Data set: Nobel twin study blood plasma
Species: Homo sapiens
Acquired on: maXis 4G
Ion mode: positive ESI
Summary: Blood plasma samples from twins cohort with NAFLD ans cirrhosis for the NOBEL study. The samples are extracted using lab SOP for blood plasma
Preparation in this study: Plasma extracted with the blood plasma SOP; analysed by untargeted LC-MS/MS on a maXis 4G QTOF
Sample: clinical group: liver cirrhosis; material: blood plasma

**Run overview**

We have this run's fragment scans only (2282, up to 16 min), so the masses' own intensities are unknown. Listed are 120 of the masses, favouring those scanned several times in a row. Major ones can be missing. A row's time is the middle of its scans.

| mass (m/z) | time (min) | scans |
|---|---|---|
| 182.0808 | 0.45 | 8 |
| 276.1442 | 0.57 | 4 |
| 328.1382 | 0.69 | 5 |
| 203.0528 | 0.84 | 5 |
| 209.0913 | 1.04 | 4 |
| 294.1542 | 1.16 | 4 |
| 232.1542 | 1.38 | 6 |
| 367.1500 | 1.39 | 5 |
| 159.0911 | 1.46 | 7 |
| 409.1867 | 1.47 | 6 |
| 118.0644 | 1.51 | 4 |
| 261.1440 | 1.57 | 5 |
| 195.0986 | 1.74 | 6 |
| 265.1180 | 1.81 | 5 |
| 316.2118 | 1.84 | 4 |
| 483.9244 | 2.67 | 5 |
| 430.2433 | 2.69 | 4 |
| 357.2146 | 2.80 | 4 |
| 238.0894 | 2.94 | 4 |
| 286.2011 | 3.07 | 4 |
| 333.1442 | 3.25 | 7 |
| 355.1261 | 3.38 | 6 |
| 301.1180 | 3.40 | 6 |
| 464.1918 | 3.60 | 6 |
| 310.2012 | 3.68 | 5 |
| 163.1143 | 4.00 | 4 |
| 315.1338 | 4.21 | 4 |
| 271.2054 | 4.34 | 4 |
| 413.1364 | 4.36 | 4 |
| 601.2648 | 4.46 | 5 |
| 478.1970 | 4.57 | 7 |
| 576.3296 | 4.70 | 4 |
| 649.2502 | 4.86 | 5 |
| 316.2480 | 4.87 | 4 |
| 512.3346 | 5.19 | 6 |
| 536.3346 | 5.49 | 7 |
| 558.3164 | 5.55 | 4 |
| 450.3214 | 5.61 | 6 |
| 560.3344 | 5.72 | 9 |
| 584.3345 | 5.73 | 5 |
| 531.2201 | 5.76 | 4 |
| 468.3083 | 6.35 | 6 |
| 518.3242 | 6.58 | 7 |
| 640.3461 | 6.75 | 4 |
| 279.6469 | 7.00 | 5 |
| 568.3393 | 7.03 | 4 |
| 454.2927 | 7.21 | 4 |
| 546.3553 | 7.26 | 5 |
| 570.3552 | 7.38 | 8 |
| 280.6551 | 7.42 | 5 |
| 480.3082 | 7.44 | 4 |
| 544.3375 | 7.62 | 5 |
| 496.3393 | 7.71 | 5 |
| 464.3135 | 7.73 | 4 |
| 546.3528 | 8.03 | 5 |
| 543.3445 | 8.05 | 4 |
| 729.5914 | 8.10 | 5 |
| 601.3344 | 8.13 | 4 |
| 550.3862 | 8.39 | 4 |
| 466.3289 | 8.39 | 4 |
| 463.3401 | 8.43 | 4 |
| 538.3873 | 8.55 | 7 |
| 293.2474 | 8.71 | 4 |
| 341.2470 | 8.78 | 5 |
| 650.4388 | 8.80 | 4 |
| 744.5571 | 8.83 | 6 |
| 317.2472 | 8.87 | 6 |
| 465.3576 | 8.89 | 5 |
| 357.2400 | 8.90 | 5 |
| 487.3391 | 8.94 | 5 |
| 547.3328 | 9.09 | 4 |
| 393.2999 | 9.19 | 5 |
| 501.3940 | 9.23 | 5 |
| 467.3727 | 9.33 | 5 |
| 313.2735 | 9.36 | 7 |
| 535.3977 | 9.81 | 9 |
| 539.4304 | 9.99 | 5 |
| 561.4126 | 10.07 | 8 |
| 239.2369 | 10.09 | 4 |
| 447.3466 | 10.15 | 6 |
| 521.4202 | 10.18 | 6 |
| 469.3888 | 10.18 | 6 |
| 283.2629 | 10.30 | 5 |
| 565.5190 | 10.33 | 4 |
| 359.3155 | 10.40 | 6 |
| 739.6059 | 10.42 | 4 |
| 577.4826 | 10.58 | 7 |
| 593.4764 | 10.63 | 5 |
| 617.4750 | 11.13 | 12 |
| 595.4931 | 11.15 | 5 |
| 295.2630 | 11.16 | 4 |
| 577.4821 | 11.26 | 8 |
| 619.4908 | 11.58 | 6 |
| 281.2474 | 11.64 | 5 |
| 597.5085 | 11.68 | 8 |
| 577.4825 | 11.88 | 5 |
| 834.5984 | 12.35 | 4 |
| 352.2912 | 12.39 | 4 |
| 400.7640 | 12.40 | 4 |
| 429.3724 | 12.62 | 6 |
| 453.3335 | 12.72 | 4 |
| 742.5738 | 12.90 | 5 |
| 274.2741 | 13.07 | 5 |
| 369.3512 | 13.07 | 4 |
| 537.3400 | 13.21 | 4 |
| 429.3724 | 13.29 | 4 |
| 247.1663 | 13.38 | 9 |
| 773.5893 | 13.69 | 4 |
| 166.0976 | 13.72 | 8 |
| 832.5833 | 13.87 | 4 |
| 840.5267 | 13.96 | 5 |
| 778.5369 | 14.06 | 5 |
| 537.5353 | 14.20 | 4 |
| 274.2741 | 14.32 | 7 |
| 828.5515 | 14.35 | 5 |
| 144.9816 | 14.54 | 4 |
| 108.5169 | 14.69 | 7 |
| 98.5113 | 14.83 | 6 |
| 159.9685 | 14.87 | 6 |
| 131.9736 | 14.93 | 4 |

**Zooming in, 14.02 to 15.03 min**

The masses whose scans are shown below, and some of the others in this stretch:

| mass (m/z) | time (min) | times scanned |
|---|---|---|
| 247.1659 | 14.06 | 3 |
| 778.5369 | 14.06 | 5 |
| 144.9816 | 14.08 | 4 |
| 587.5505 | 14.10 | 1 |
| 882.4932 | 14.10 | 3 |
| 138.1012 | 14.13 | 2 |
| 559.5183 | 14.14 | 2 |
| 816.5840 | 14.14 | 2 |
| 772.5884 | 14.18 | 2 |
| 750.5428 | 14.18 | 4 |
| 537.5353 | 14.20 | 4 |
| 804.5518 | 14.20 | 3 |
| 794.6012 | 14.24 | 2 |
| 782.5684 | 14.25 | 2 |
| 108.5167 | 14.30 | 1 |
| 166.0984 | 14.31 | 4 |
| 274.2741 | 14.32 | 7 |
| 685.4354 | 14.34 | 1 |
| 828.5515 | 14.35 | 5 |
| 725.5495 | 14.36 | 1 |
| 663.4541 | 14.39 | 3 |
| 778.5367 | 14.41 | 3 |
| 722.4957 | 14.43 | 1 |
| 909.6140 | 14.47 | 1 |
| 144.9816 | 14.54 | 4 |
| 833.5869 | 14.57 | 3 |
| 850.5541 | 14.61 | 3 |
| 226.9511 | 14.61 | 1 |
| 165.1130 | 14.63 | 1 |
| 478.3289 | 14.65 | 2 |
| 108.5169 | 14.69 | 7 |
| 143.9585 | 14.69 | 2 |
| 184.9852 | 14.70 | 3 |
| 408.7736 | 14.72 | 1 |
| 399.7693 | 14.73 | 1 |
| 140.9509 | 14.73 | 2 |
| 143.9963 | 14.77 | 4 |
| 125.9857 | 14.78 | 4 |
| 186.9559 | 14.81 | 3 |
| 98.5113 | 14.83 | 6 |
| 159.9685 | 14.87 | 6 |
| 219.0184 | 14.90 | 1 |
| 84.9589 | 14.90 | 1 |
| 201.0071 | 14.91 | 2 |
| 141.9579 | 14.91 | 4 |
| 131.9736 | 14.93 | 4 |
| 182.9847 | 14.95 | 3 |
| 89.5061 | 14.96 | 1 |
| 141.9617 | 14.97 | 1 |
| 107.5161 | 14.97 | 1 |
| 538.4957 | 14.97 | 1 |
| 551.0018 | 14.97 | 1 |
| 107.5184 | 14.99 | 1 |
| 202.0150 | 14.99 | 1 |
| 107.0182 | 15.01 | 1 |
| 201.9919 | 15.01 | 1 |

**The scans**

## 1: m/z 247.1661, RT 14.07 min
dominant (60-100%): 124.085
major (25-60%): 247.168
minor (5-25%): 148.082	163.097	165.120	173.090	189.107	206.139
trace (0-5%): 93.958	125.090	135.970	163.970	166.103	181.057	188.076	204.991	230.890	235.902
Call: Ion formula probably C12H19N6+. This scan alone may not settle the call. Much of the strong signal is not assigned to this ion.

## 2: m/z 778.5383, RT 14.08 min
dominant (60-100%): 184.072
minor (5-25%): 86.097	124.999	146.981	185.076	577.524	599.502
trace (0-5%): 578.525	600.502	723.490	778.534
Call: Ion formula probably C42H78NNaO8P+. Another ion of the same compound would help confirm this.
Assigned peaks: 778.534 precursor; 599.502 C39H67O4+; 146.981 C2H5NaO4P+; 86.097 C5H12N+

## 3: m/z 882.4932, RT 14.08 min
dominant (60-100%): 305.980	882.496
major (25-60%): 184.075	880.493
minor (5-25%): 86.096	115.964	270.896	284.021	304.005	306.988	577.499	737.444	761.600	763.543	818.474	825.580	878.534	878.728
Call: Neutral losses: CH2O2 + H2O to 818.474. Low-mass fragments fit 86.096 C5H12N+.

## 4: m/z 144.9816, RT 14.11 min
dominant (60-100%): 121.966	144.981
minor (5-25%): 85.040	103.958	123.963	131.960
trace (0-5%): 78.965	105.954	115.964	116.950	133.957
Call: Reads as inorganic or metal-containing ion.

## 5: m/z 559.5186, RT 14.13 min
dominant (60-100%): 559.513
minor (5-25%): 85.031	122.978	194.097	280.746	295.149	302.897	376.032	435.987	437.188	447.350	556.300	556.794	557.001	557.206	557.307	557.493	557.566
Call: Ion formula probably C34H68N2NaO2+. Another ion of the same compound would help confirm this.

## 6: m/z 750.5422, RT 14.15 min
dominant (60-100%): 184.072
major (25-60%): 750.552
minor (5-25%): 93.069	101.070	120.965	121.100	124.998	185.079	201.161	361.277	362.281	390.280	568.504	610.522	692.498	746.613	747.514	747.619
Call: C43H77NO7P+; most likely C43H76NO7P as [M+H]+. No structure assigned. Class: Glycerophospholipids.
Assigned peaks: 692.498 C40H71NO6P+ (loss of C3H6O); 185.079 C9H13O4+; 184.072 C5H15NO4P+; 93.069 C7H9+

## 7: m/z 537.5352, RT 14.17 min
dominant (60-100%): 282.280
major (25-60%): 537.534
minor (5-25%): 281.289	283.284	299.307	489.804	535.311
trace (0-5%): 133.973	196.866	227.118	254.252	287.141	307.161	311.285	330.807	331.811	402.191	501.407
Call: Ion formula probably C34H69N2O2+. This scan alone may not settle the call.

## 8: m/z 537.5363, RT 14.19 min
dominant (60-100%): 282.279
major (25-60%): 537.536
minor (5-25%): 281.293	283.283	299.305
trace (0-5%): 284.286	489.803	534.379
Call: C34H69N2O2+; most likely C34H68N2O2 as [M+H]+. No structure assigned. This scan alone may not settle the call.
Candidates for C34H68N2O2 [M+H]+, with the chance of each: 24% N-[2-(hexadecanoylamino)ethyl]hexadecanamide, CCCCCCCCCCCCCCCC(=O)NCCNC(=O)CCCCCCCCCCCCCCC; 5% 2-hexyl-N-[2-(2-hexyldecanoylamino)ethyl]decanamide, CCCCCCCCC(CCCCCC)C(=O)NCCNC(=O)C(CCCCCC)CCCCCCCC; 71% other
Assigned peaks: 537.536 precursor; 299.305 C18H39N2O+; 282.279 C18H36NO+; 281.293 C18H37N2+

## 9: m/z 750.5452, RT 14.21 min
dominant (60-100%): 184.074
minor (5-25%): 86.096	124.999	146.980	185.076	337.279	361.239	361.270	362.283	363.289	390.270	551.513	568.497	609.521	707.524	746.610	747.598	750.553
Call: Ion formula probably C43H77NO7P+.

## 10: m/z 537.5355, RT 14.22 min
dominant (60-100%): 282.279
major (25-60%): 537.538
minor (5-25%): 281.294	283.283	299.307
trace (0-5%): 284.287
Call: [M+H]+ of C34H68N2O2; a weak lead is N-[2-(hexadecanoylamino)ethyl]hexadecanamide, CCCCCCCCCCCCCCCC(=O)NCCNC(=O)CCCCCCCCCCCCCCC or something close to it. Class: Fatty Acyls.
Assigned peaks: 537.538 precursor; 282.279 C18H36NO+; 281.294 C18H37N2+

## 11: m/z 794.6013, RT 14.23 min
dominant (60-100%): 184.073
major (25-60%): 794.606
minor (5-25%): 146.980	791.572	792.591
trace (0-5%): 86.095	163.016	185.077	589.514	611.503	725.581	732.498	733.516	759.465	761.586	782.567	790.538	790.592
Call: Ion formula probably C46H85NO7P+. Class: Glycerophospholipids.
Assigned peaks: 794.606 precursor; 184.073 C5H15NO4P+; 86.095 C5H12N+

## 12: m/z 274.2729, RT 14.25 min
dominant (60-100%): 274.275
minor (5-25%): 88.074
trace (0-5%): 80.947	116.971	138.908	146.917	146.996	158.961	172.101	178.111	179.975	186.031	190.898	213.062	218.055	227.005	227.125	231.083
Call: Ion formula probably C16H36NO2+. This scan alone may not settle the call.

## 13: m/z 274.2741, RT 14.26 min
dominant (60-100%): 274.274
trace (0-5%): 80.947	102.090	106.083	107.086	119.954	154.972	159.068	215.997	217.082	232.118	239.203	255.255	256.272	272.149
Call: Ion formula probably C16H36NO2+.

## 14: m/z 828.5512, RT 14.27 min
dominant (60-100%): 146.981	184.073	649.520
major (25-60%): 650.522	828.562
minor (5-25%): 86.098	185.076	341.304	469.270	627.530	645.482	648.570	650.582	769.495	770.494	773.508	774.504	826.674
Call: C48H79NO8P+; most likely C48H78NO8P as [M+H]+. No structure assigned. Class: Glycerophospholipids. This scan alone may not settle the call.
Assigned peaks: 774.504 C44H73NO8P+ (loss of C4H6); 773.508 C45H74O8P+ (loss of C3H5N); 650.582 C44H76NO2+ (loss of C4H3O6P); 649.520 C46H67NO+•; 648.570 C44H74NO2+ (loss of C4H5O6P); 645.482 C36H70O7P+ (loss of C12H9NO); 627.530 C41H71O4+; 469.270 C25H42O6P+; 341.304 C21H41O3+; 184.073 C5H15NO4P+

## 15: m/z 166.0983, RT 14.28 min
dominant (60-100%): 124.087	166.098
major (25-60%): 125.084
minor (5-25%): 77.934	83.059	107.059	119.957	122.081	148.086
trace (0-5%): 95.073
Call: Neutral losses: C2H2O to 124.087. Low-mass fragments fit 148.086 C8H10N3+, 107.059 C6H7N2+, 83.059 C4H7N2+.

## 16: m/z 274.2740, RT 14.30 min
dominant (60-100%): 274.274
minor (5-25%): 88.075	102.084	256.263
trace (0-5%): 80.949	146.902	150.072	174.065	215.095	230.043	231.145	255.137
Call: Composition C16H36NO2+; not identified further.

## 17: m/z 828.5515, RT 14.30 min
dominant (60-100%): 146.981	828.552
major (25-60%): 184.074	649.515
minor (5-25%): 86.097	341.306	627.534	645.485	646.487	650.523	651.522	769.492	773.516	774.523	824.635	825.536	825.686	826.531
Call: Composition C48H79NO8P+; not identified further. This scan alone may not settle the call.

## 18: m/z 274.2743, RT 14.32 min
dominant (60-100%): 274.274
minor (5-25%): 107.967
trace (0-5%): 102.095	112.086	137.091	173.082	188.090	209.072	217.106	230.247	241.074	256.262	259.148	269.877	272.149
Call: C16H36NO2+; most likely C16H35NO2 as [M+H]+. No structure assigned.

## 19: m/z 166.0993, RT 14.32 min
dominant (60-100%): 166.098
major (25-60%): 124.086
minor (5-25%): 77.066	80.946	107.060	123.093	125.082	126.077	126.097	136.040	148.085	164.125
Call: Neutral losses: HNCO to 123.093.

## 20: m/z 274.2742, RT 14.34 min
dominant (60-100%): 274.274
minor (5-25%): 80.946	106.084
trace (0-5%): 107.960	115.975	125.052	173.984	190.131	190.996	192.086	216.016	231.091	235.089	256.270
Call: Ion formula probably C16H36NO2+.

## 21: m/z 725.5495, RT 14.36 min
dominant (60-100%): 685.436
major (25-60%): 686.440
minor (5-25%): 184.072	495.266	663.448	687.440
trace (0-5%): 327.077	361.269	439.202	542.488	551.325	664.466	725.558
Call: Ion formula probably C42H78O7P+. Another ion of the same compound would help confirm this. Much of the strong signal is not assigned to this ion.

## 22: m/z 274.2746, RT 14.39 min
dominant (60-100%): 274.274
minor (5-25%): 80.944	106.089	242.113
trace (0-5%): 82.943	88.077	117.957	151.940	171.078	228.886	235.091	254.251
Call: Ion formula probably C16H36NO2+.

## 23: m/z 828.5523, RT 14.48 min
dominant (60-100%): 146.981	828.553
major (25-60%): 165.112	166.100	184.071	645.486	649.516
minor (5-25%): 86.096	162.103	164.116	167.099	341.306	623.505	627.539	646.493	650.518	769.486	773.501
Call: C48H79NO8P+; most likely C48H78NO8P as [M+H]+. No structure assigned. Class: Glycerophospholipids. This scan alone may not settle the call.
Assigned peaks: 828.553 precursor; 623.505 C44H65NO+•; 165.112 C7H17O4+; 86.096 C5H12N+

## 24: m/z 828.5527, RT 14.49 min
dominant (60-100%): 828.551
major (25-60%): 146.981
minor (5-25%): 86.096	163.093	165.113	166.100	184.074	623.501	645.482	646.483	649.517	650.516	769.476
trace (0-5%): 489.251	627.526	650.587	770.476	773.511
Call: Tentatively the lipid PC 38:6 (C46H80NO8P, [M+Na]+).
Assigned peaks: 828.551 precursor; 773.511 C45H74O8P+; 769.476 C43H71NaO8P+ (loss of C3H9N); 146.981 C2H5NaO4P+; 86.096 C5H12N+

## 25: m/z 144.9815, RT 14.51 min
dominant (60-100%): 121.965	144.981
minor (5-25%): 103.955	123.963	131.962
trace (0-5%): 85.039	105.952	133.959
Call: Reads as inorganic or metal-containing ion.

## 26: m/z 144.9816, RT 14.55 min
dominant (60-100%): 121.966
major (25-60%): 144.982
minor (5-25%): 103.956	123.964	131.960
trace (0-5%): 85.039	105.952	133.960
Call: Reads as inorganic or metal-containing ion.

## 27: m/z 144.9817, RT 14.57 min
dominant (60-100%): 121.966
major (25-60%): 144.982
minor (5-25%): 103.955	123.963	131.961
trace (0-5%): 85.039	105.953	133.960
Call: Reads as inorganic or metal-containing ion.

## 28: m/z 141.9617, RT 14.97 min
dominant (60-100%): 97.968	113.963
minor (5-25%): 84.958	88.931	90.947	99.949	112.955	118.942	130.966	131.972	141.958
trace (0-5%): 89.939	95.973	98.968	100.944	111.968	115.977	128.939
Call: Reads as inorganic or metal-containing ion.

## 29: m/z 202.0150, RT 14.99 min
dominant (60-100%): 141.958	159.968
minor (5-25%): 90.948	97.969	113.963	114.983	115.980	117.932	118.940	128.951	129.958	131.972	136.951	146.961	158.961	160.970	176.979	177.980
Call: Reads as inorganic or metal-containing ion.

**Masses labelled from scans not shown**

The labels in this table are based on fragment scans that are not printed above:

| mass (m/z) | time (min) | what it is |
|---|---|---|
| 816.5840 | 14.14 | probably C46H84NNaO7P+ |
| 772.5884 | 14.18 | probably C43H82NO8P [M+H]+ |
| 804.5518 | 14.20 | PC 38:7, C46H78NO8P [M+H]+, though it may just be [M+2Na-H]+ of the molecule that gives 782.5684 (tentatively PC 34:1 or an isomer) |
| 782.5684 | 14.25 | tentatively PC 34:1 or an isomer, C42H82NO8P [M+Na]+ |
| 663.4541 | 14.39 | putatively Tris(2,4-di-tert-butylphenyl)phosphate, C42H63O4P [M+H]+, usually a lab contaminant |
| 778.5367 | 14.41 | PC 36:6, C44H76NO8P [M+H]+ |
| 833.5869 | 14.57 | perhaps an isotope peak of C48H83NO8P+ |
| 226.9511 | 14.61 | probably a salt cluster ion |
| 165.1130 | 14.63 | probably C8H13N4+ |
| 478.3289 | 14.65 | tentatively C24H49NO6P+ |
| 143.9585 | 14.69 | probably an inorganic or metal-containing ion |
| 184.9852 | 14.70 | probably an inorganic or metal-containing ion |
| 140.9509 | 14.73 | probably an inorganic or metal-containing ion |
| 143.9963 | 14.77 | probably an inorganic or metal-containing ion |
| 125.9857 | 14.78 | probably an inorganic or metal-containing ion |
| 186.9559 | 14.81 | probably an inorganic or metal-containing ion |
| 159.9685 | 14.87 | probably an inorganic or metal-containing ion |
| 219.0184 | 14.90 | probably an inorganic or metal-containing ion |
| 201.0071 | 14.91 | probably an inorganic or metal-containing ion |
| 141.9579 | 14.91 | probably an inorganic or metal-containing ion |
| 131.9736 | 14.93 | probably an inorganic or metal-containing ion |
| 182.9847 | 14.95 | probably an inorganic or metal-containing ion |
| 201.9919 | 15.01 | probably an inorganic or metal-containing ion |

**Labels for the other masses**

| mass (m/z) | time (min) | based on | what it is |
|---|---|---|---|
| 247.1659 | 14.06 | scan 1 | tentatively C12H19N6+ (the spectrum may be mixed) |
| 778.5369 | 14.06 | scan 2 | tentatively C42H78NNaO8P+ |
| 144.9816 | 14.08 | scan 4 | probably an inorganic or metal-containing ion |
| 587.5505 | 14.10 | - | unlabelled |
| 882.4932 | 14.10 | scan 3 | unlabelled |
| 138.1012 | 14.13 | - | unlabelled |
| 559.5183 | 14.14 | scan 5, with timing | probably [M+Na]+ of the molecule that gives 537.5353 (tentatively N-[2-(hexadecanoylamino)ethyl]hexadecanamide or an isomer), usually a lab contaminant |
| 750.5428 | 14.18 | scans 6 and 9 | probably C43H76NO7P [M+H]+ |
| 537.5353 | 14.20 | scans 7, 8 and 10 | tentatively N-[2-(hexadecanoylamino)ethyl]hexadecanamide or an isomer, C34H68N2O2 [M+H]+, usually a lab contaminant |
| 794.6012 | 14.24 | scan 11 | tentatively C46H85NO7P+ |
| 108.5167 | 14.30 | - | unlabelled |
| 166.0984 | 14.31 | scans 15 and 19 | unlabelled |
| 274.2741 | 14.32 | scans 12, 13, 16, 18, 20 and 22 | probably C16H35NO2 [M+H]+ |
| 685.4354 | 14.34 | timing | probably [M+Na]+ of the molecule that gives 663.4541 (putatively Tris(2,4-di-tert-butylphenyl)phosphate), usually a lab contaminant |
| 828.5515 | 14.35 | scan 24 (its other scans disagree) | tentatively PC 38:6, C46H80NO8P [M+Na]+ |
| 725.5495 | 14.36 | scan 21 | tentatively C42H78O7P+ (the spectrum may be mixed) |
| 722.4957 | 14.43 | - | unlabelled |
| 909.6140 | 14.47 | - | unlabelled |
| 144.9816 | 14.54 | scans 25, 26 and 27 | probably an inorganic or metal-containing ion |
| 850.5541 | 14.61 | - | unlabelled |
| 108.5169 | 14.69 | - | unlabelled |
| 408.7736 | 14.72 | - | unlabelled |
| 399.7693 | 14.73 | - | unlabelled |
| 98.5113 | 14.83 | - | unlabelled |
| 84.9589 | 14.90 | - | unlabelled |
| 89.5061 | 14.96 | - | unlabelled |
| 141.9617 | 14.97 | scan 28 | probably an inorganic or metal-containing ion |
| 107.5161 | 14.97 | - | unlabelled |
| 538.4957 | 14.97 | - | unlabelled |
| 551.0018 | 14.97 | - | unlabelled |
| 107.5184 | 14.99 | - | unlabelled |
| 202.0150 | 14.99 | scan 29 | probably an inorganic or metal-containing ion |
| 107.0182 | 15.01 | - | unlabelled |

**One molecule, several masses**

- At 14.20 min, 2 masses probably come from one molecule, tentatively N-[2-(hexadecanoylamino)ethyl]hexadecanamide or an isomer (C34H68N2O2), usually a lab contaminant: 537.5353 [M+H]+ and 559.5183 [M+Na]+.
- At 14.39 min, 2 masses probably come from one molecule, putatively Tris(2,4-di-tert-butylphenyl)phosphate (C42H63O4P), usually a lab contaminant: 663.4541 [M+H]+ and 685.4354 [M+Na]+.